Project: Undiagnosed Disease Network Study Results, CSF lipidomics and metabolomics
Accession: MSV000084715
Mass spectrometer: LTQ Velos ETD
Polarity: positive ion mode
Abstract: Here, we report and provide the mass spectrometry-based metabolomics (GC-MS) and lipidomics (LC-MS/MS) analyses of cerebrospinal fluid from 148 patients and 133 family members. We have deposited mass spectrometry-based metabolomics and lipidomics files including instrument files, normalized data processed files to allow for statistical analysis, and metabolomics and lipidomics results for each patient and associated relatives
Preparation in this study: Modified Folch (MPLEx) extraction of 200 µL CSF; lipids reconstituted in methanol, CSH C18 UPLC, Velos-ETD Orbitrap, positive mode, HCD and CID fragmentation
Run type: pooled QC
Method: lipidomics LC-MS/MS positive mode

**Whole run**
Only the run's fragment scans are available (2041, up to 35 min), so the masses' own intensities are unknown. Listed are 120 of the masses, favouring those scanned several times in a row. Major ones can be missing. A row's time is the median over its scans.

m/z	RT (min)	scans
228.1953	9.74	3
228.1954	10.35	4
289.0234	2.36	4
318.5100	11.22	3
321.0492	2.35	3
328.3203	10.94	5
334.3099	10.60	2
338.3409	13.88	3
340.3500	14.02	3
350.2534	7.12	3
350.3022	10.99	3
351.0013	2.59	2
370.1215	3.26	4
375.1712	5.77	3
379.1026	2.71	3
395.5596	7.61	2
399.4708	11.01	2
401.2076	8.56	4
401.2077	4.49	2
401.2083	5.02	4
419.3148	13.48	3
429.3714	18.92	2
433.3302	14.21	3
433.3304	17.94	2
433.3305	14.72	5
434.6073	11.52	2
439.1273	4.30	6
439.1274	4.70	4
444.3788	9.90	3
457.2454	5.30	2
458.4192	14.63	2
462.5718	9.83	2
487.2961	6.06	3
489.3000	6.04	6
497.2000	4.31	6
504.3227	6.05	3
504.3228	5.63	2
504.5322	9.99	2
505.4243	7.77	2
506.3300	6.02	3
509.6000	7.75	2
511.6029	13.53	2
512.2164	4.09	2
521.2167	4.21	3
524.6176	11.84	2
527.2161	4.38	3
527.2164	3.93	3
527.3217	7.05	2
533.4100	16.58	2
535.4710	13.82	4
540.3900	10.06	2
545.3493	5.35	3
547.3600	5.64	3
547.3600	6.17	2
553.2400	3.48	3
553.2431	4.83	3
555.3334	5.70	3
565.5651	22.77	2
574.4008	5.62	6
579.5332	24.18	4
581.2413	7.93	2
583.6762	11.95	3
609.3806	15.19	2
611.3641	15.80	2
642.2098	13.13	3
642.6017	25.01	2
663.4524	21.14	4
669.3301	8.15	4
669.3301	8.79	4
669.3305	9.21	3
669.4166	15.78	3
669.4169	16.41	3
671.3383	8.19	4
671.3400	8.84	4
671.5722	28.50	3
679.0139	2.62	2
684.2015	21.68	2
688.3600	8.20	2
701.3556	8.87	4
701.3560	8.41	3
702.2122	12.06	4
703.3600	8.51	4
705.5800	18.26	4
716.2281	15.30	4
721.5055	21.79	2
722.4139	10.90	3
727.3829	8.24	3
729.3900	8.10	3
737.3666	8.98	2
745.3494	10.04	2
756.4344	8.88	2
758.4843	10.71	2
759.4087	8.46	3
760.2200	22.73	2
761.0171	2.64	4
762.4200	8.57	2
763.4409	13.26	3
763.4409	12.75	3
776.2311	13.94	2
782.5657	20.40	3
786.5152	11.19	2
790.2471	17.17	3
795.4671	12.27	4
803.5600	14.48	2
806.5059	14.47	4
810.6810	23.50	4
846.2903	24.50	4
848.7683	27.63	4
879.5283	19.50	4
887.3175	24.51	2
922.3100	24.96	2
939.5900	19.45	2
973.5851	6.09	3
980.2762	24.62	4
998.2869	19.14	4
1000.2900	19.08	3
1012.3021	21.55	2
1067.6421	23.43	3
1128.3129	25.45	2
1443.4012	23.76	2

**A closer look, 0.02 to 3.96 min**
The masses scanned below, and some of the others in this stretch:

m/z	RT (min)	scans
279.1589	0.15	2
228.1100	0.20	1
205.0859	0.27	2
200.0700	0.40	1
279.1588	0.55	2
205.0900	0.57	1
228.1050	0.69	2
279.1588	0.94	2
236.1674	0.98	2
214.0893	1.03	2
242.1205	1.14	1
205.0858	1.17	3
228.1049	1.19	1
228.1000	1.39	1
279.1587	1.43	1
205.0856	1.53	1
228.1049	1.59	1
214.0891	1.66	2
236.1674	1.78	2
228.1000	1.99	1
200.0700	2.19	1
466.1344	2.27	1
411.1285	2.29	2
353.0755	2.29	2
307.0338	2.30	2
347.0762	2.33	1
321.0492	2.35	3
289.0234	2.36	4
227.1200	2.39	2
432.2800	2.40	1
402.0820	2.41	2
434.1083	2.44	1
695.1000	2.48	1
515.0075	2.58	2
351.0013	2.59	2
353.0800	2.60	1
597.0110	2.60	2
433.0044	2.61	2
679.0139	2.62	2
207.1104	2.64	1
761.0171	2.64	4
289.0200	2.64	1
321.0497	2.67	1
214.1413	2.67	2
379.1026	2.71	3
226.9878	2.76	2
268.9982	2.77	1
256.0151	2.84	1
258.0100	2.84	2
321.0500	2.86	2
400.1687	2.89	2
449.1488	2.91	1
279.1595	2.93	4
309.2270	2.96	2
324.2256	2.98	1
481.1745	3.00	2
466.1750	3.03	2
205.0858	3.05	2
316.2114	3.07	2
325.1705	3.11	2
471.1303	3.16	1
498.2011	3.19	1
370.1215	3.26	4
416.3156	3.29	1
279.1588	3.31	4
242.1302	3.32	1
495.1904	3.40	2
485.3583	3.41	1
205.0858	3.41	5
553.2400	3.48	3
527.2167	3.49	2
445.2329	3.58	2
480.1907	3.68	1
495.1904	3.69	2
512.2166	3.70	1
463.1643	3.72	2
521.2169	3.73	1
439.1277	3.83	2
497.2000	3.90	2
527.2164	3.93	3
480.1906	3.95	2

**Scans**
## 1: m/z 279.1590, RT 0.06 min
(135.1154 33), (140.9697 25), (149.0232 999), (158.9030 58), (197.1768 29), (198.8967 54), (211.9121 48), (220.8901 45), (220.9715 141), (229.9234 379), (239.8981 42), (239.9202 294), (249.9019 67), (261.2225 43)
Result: Likely formula C16H22O4 ([M+H]+, ion C16H23O4+). This scan alone may not settle the call.
Peak assignments:
  149.0232 C8H5O3+

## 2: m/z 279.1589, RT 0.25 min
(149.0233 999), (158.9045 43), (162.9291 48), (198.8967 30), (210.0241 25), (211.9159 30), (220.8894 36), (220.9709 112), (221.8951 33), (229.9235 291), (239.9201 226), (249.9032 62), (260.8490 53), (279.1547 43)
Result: Likely formula C16H22O4 ([M+H]+, ion C16H23O4+). This scan alone may not settle the call.
Peak assignments:
  149.0233 C8H5O3+

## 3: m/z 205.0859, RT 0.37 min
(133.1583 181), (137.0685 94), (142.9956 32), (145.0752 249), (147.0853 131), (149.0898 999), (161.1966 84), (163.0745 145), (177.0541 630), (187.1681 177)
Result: Tentative composition C12H13O3+. This scan alone may not settle the call. Much of the strong signal is not assigned to this ion.

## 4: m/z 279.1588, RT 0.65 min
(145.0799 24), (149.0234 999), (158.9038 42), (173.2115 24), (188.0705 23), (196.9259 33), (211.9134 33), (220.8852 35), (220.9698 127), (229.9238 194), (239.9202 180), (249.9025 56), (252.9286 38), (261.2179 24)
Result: Likely formula C16H22O4 ([M+H]+, ion C16H23O4+). This scan alone may not settle the call.
Peak assignments:
  149.0234 C8H5O3+

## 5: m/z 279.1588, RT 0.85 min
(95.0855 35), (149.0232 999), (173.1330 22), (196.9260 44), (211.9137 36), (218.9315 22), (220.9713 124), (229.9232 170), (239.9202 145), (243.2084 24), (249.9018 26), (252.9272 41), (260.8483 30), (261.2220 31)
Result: Likely formula C16H22O4 ([M+H]+, ion C16H23O4+). Likely class: Benzene and substituted derivatives. This scan alone may not settle the call.
Peak assignments:
  149.0232 C8H5O3+

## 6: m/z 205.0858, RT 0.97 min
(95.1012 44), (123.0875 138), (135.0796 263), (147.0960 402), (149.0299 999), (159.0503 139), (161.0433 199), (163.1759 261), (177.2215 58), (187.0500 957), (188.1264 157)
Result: Tentative composition C12H13O3+. This scan alone may not settle the call. Much of the strong signal is not assigned to this ion.

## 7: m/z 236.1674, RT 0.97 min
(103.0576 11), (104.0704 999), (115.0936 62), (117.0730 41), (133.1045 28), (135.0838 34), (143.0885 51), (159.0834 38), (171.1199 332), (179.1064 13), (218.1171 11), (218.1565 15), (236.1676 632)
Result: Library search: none. Formula candidates: C11H26NO2S+, score 0.89. Top candidate: [M+H]+ of C11H25NO2S. Assuming C11H26NO2S+: peaks explained: 171.1199 C10H19S+, 143.0885 C8H15S+, 117.0730 C6H13S+, 104.0704 C4H10NO2+.

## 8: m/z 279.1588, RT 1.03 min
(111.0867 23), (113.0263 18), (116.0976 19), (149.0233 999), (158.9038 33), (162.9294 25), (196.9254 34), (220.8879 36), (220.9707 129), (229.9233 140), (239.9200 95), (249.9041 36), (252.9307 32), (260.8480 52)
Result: Likely formula C16H22O4 ([M+H]+, ion C16H23O4+). Likely class: Benzene and substituted derivatives. This scan alone may not settle the call.
Peak assignments:
  149.0233 C8H5O3+

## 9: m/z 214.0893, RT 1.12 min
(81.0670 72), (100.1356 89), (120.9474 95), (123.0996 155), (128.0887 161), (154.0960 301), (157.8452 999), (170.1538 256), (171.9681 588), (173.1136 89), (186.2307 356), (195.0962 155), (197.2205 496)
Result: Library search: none. No formula scored well. Neutral losses: C3H2O3 to 128.0887.

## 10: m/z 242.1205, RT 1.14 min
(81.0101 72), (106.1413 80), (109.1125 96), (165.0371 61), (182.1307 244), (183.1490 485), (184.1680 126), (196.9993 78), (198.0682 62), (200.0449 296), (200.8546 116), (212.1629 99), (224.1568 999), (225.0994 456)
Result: Tentative composition C12H20NO2S+. Much of the strong signal is not assigned to this ion.

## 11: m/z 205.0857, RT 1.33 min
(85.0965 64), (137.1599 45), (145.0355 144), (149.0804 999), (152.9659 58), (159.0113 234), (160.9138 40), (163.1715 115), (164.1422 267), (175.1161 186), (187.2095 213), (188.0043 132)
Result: Tentative composition C12H13O3+. This scan alone may not settle the call. Much of the strong signal is not assigned to this ion.

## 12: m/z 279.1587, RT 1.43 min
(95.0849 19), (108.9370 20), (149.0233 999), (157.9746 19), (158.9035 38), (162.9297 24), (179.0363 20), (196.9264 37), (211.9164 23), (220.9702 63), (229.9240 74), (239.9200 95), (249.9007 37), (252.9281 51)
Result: Likely formula C16H22O4 ([M+H]+, ion C16H23O4+). This scan alone may not settle the call.
Peak assignments:
  149.0233 C8H5O3+

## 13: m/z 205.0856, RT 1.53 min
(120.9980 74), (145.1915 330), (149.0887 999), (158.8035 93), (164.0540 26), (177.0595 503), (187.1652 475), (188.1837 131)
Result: Tentative composition C12H13O3+. This scan alone may not settle the call. Much of the strong signal is not assigned to this ion.

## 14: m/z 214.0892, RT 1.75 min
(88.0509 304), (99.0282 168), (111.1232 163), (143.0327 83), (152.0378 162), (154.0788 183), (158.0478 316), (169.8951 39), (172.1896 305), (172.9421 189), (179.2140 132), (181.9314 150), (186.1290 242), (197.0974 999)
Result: Tentative composition C10H16NO2S+. This scan alone may not settle the call. Much of the strong signal is not assigned to this ion.

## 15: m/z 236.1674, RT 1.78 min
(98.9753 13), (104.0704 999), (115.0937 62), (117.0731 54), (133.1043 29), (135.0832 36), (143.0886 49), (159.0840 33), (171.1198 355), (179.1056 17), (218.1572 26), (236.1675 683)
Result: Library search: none. Formula candidates: C11H26NO2S+, score 0.89. Top candidate: [M+H]+ of C11H25NO2S. Assuming C11H26NO2S+: peaks explained: 171.1198 C10H19S+, 143.0886 C8H15S+, 117.0731 C6H13S+, 104.0704 C4H10NO2+.

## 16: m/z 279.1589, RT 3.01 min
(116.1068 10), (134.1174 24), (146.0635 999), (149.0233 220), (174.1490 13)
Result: Ion formula C16H23O4+; adduct and structure open. This scan alone may not settle the call. Much of the strong signal is not assigned to this ion.

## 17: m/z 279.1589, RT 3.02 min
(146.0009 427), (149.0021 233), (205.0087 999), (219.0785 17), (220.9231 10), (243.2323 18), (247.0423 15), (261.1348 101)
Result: Tentative composition C16H23O4+. This scan alone may not settle the call. Much of the strong signal is not assigned to this ion.

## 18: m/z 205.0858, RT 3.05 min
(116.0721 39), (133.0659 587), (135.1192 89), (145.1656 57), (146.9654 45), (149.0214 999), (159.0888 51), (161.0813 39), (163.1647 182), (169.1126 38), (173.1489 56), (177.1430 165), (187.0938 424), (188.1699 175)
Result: Tentative composition C12H13O3+. This scan alone may not settle the call. Much of the strong signal is not assigned to this ion.

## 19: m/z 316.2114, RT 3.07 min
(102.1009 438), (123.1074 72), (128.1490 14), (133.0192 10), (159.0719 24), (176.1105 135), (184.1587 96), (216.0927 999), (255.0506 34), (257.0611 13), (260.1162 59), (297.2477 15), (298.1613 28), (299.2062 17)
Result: Ion formula C16H30NO5+; adduct and structure open. This scan alone may not settle the call. Much of the strong signal is not assigned to this ion.

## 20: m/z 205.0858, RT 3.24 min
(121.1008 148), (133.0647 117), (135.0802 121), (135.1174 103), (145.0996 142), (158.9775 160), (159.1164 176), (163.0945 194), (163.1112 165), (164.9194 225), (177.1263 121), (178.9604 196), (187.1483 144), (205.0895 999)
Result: Ion formula C12H13O3+; adduct and structure open. This scan alone may not settle the call.

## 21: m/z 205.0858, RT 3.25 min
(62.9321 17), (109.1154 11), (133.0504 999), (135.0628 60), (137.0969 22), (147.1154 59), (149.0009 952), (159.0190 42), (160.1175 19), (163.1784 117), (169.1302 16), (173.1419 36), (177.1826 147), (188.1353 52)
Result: Ion formula C12H13O3+; adduct and structure open. May be an in-source fragment. Much of the strong signal is not assigned to this ion.

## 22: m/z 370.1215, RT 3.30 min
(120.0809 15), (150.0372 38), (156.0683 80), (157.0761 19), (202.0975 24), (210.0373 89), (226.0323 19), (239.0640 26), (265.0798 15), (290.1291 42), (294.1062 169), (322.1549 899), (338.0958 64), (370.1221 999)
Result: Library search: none. Formula candidates: C19H20N3O3S+, score 0.82. Top candidate: [M+H]+ of C19H19N3O3S. Assuming C19H20N3O3S+: assigned product ions: 338.0958 C18H16N3O2S+, 322.1549 C19H20N3O2+, 294.1062 C17H16N3S+, 290.1291 C18H16N3O+, 210.0373 C13H8NS+, 150.0372 C8H8NS+.

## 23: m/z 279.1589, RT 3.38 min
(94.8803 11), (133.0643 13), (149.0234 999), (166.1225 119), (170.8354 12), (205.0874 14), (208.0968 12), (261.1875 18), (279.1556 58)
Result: Tentatively Dibutyl phthalate, CCCCOC(=O)c1ccccc1C(=O)OCCCC or a related isomer (C16H22O4, [M+H]+). Likely class: Benzene and substituted derivatives.
Peak assignments:
  149.0234 C8H5O3+
Possible structures for C16H22O4 [M+H]+ (probability):
  Dibutyl phthalate, CCCCOC(=O)c1ccccc1C(=O)OCCCC 0.49
  Diisobutyl phthalate, CC(C)COC(=O)c1ccccc1C(=O)OCC(C)C 0.03
  Octyl hydrogen phthalate, CCCCCCCCOC(=O)c1ccccc1C(=O)O 0.03
  something else 0.45

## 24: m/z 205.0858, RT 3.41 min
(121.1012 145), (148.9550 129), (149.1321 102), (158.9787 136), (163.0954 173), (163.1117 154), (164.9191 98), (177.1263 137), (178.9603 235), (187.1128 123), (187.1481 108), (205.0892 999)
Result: Tentative composition C12H13O3+. This scan alone may not settle the call.

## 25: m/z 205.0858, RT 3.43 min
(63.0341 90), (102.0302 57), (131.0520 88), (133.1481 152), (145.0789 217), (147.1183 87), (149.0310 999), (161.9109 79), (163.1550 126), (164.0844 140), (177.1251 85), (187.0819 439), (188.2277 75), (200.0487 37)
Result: Tentative composition C12H13O3+. This scan alone may not settle the call. Much of the strong signal is not assigned to this ion.

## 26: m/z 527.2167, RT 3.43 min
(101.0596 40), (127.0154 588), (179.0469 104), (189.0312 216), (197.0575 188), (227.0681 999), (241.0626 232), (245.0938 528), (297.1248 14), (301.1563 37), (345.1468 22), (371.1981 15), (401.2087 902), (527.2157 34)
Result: Likely formula C22H40O10P2 ([M+H]+, ion C22H41O10P2+).
Peak assignments:
  527.2157 precursor
  401.2087 C20H34O6P+
  245.0938 C11H18O4P+
  241.0626 C11H14O4P+
  227.0681 C7H16O6P+
  197.0575 C6H14O5P+
  189.0312 C7H10O4P+
  179.0469 C6H12O4P+
  127.0154 C2H8O4P+
Possible structures for C22H40O10P2 [M+H]+ (probability):
  COP(=O)(OC)OCC(CO)(CO)COP(=O)(OC)Oc1ccc(C(C)(C)C)cc1C(C)(C)C (in silico) 0.14
  something else 0.86

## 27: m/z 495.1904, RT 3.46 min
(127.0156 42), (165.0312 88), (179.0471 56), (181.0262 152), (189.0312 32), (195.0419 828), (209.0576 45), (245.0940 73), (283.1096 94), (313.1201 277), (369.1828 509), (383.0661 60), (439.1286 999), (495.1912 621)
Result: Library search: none. Formula candidates: C21H37O9P2+, score 0.40. Neutral losses: C4H8 to 439.1286.

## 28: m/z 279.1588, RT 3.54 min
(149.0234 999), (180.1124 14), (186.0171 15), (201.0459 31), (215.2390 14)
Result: Likely formula C16H22O4 ([M+H]+, ion C16H23O4+). Likely class: Benzene and substituted derivatives.
Peak assignments:
  149.0234 C8H5O3+
Possible structures for C16H22O4 [M+H]+ (probability):
  Dibutyl phthalate, CCCCOC(=O)c1ccccc1C(=O)OCCCC 0.27
  Diisobutyl phthalate, CC(C)COC(=O)c1ccccc1C(=O)OCC(C)C 0.04
  Octyl hydrogen phthalate, CCCCCCCCOC(=O)c1ccccc1C(=O)O 0.04
  something else 0.65

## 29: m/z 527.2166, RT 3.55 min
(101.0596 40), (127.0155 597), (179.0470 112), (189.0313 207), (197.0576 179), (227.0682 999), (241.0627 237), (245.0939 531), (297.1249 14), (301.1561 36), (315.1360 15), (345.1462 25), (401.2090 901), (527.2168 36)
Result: Likely formula C22H40O10P2 ([M+H]+, ion C22H41O10P2+).
Peak assignments:
  527.2168 precursor
  401.2090 C20H34O6P+
  245.0939 C11H18O4P+
  241.0627 C11H14O4P+
  227.0682 C7H16O6P+
  197.0576 C6H14O5P+
  189.0313 C7H10O4P+
  179.0470 C6H12O4P+
  127.0155 C2H8O4P+
  101.0596 C5H9O2+
Possible structures for C22H40O10P2 [M+H]+ (probability):
  COP(=O)(OC)OCC(CO)(CO)COP(=O)(OC)Oc1ccc(C(C)(C)C)cc1C(C)(C)C (in silico) 0.14
  something else 0.86

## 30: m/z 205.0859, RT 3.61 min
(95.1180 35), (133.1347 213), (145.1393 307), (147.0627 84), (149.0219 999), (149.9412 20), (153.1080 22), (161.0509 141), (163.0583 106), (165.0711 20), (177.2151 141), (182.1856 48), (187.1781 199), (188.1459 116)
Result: Tentative composition C12H13O3+. This scan alone may not settle the call. Much of the strong signal is not assigned to this ion.

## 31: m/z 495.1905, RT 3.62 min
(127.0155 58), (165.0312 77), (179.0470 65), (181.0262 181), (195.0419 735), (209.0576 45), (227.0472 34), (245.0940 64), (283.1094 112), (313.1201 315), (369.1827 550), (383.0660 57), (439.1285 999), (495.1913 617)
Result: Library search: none. Formula candidates: C21H37O9P2+, score 0.45. Neutral losses: C4H8 to 439.1285.

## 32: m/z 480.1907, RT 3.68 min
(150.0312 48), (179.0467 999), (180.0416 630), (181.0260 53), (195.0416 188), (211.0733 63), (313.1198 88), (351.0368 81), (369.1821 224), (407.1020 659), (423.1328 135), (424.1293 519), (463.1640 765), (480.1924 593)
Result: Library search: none. Formula candidates: C20H36NO8P2+, score 0.09. Neutral losses: NH3 to 463.1640, C4H8 to 424.1293.

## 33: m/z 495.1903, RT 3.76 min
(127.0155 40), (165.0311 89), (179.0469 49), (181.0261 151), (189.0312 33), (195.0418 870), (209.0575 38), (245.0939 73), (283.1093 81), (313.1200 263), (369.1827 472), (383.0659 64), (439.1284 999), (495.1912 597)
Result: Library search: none. Formula candidates: C21H37O9P2+, score 0.61. Top candidate: [M+H]+ of C21H36O9P2. Assuming C21H37O9P2+: fragments: 439.1284 C17H29O9P2+, 383.0659 C13H21O9P2+, 369.1827 C19H30O5P+, 313.1200 C15H22O5P+, 283.1093 C14H20O4P+, 245.0939 C11H18O4P+, 195.0418 C6H12O5P+, 181.0261 C5H10O5P+, 179.0469 C6H12O4P+, 165.0311 C5H10O4P+, 127.0155 C2H8O4P+. Neutral losses: C4H8 to 439.1284.

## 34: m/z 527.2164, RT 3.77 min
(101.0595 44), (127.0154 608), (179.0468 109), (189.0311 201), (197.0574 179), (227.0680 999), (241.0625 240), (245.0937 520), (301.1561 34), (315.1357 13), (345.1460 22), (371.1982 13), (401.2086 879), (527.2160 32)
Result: Likely formula C22H40O10P2 ([M+H]+, ion C22H41O10P2+).
Peak assignments:
  527.2160 precursor
  401.2086 C20H34O6P+
  245.0937 C11H18O4P+
  241.0625 C11H14O4P+
  227.0680 C7H16O6P+
  197.0574 C6H14O5P+
  189.0311 C7H10O4P+
  179.0468 C6H12O4P+
  127.0154 C2H8O4P+
  101.0595 C5H9O2+
Possible structures for C22H40O10P2 [M+H]+ (probability):
  COP(=O)(OC)OCC(CO)(CO)COP(=O)(OC)Oc1ccc(C(C)(C)C)cc1C(C)(C)C (in silico) 0.14
  something else 0.86

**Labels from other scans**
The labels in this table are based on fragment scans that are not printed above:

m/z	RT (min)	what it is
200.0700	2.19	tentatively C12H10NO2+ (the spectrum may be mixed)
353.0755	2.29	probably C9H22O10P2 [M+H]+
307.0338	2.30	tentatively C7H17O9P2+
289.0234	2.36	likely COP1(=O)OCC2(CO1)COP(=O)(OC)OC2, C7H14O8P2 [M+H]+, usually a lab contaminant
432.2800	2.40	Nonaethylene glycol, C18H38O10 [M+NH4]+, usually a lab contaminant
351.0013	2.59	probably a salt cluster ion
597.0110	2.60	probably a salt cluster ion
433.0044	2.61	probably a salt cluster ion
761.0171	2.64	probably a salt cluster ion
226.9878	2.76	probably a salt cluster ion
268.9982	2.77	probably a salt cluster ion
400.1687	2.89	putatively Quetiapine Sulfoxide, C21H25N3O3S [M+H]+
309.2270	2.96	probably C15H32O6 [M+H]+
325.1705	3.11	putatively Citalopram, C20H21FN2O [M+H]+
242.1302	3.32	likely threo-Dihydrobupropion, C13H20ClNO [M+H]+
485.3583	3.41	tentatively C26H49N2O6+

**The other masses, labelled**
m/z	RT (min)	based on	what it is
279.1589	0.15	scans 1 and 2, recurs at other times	probably C16H22O4 [M+H]+ (perhaps background, or a peak's tail)
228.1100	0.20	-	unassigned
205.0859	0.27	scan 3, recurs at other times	tentatively C12H13O3+ (the spectrum may be mixed) (perhaps background, or a peak's tail)
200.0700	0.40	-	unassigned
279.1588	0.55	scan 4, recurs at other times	probably C16H22O4 [M+H]+ (perhaps background, or a peak's tail)
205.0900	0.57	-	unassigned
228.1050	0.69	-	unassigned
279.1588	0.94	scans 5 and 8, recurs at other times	probably C16H22O4 [M+H]+ (perhaps background, or a peak's tail)
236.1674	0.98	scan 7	unassigned
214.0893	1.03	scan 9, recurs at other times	unassigned (perhaps background, or a peak's tail)
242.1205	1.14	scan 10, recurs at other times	tentatively C12H20NO2S+ (the spectrum may be mixed) (perhaps background, or a peak's tail)
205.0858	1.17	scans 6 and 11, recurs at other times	tentatively C12H13O3+ (the spectrum may be mixed) (perhaps background, or a peak's tail)
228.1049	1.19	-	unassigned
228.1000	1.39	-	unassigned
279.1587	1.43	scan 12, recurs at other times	probably C16H22O4 [M+H]+ (perhaps background, or a peak's tail)
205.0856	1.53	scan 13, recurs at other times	tentatively C12H13O3+ (the spectrum may be mixed) (perhaps background, or a peak's tail)
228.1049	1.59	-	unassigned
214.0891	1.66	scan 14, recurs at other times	tentatively C10H16NO2S+ (the spectrum may be mixed) (perhaps background, or a peak's tail)
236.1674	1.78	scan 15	unassigned
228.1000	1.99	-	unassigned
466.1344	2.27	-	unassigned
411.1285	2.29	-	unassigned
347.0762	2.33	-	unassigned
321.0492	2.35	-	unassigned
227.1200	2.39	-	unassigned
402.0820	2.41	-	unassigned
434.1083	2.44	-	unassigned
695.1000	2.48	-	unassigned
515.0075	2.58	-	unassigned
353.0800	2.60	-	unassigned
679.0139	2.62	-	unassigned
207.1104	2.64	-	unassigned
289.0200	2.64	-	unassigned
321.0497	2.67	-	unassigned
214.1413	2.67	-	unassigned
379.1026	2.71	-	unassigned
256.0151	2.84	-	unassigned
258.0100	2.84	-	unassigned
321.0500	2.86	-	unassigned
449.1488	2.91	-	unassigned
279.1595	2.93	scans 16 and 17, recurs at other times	probably C16H23O4+ (the spectrum may be mixed) (perhaps background, or a peak's tail)
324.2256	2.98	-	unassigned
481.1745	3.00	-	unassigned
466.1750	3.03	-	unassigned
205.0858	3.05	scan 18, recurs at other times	tentatively C12H13O3+ (the spectrum may be mixed) (perhaps background, or a peak's tail)
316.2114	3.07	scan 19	probably C16H30NO5+ (the spectrum may be mixed)
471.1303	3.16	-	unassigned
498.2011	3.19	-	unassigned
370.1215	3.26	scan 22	unassigned
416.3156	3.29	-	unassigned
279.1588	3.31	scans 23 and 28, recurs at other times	tentatively Dibutyl phthalate or an isomer, C16H22O4 [M+H]+, usually a lab contaminant (perhaps background, or a peak's tail)
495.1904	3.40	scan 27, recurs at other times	unassigned (perhaps background, or a peak's tail)
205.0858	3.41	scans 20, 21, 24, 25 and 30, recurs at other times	probably C12H13O3+ (perhaps background, or a peak's tail)
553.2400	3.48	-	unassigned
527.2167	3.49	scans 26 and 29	probably C22H40O10P2 [M+H]+
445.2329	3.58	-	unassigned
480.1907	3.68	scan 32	unassigned
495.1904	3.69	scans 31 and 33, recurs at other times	unassigned (perhaps background, or a peak's tail)
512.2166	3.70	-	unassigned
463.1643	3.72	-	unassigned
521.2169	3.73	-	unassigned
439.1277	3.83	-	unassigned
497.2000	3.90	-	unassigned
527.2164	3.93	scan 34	probably C22H40O10P2 [M+H]+
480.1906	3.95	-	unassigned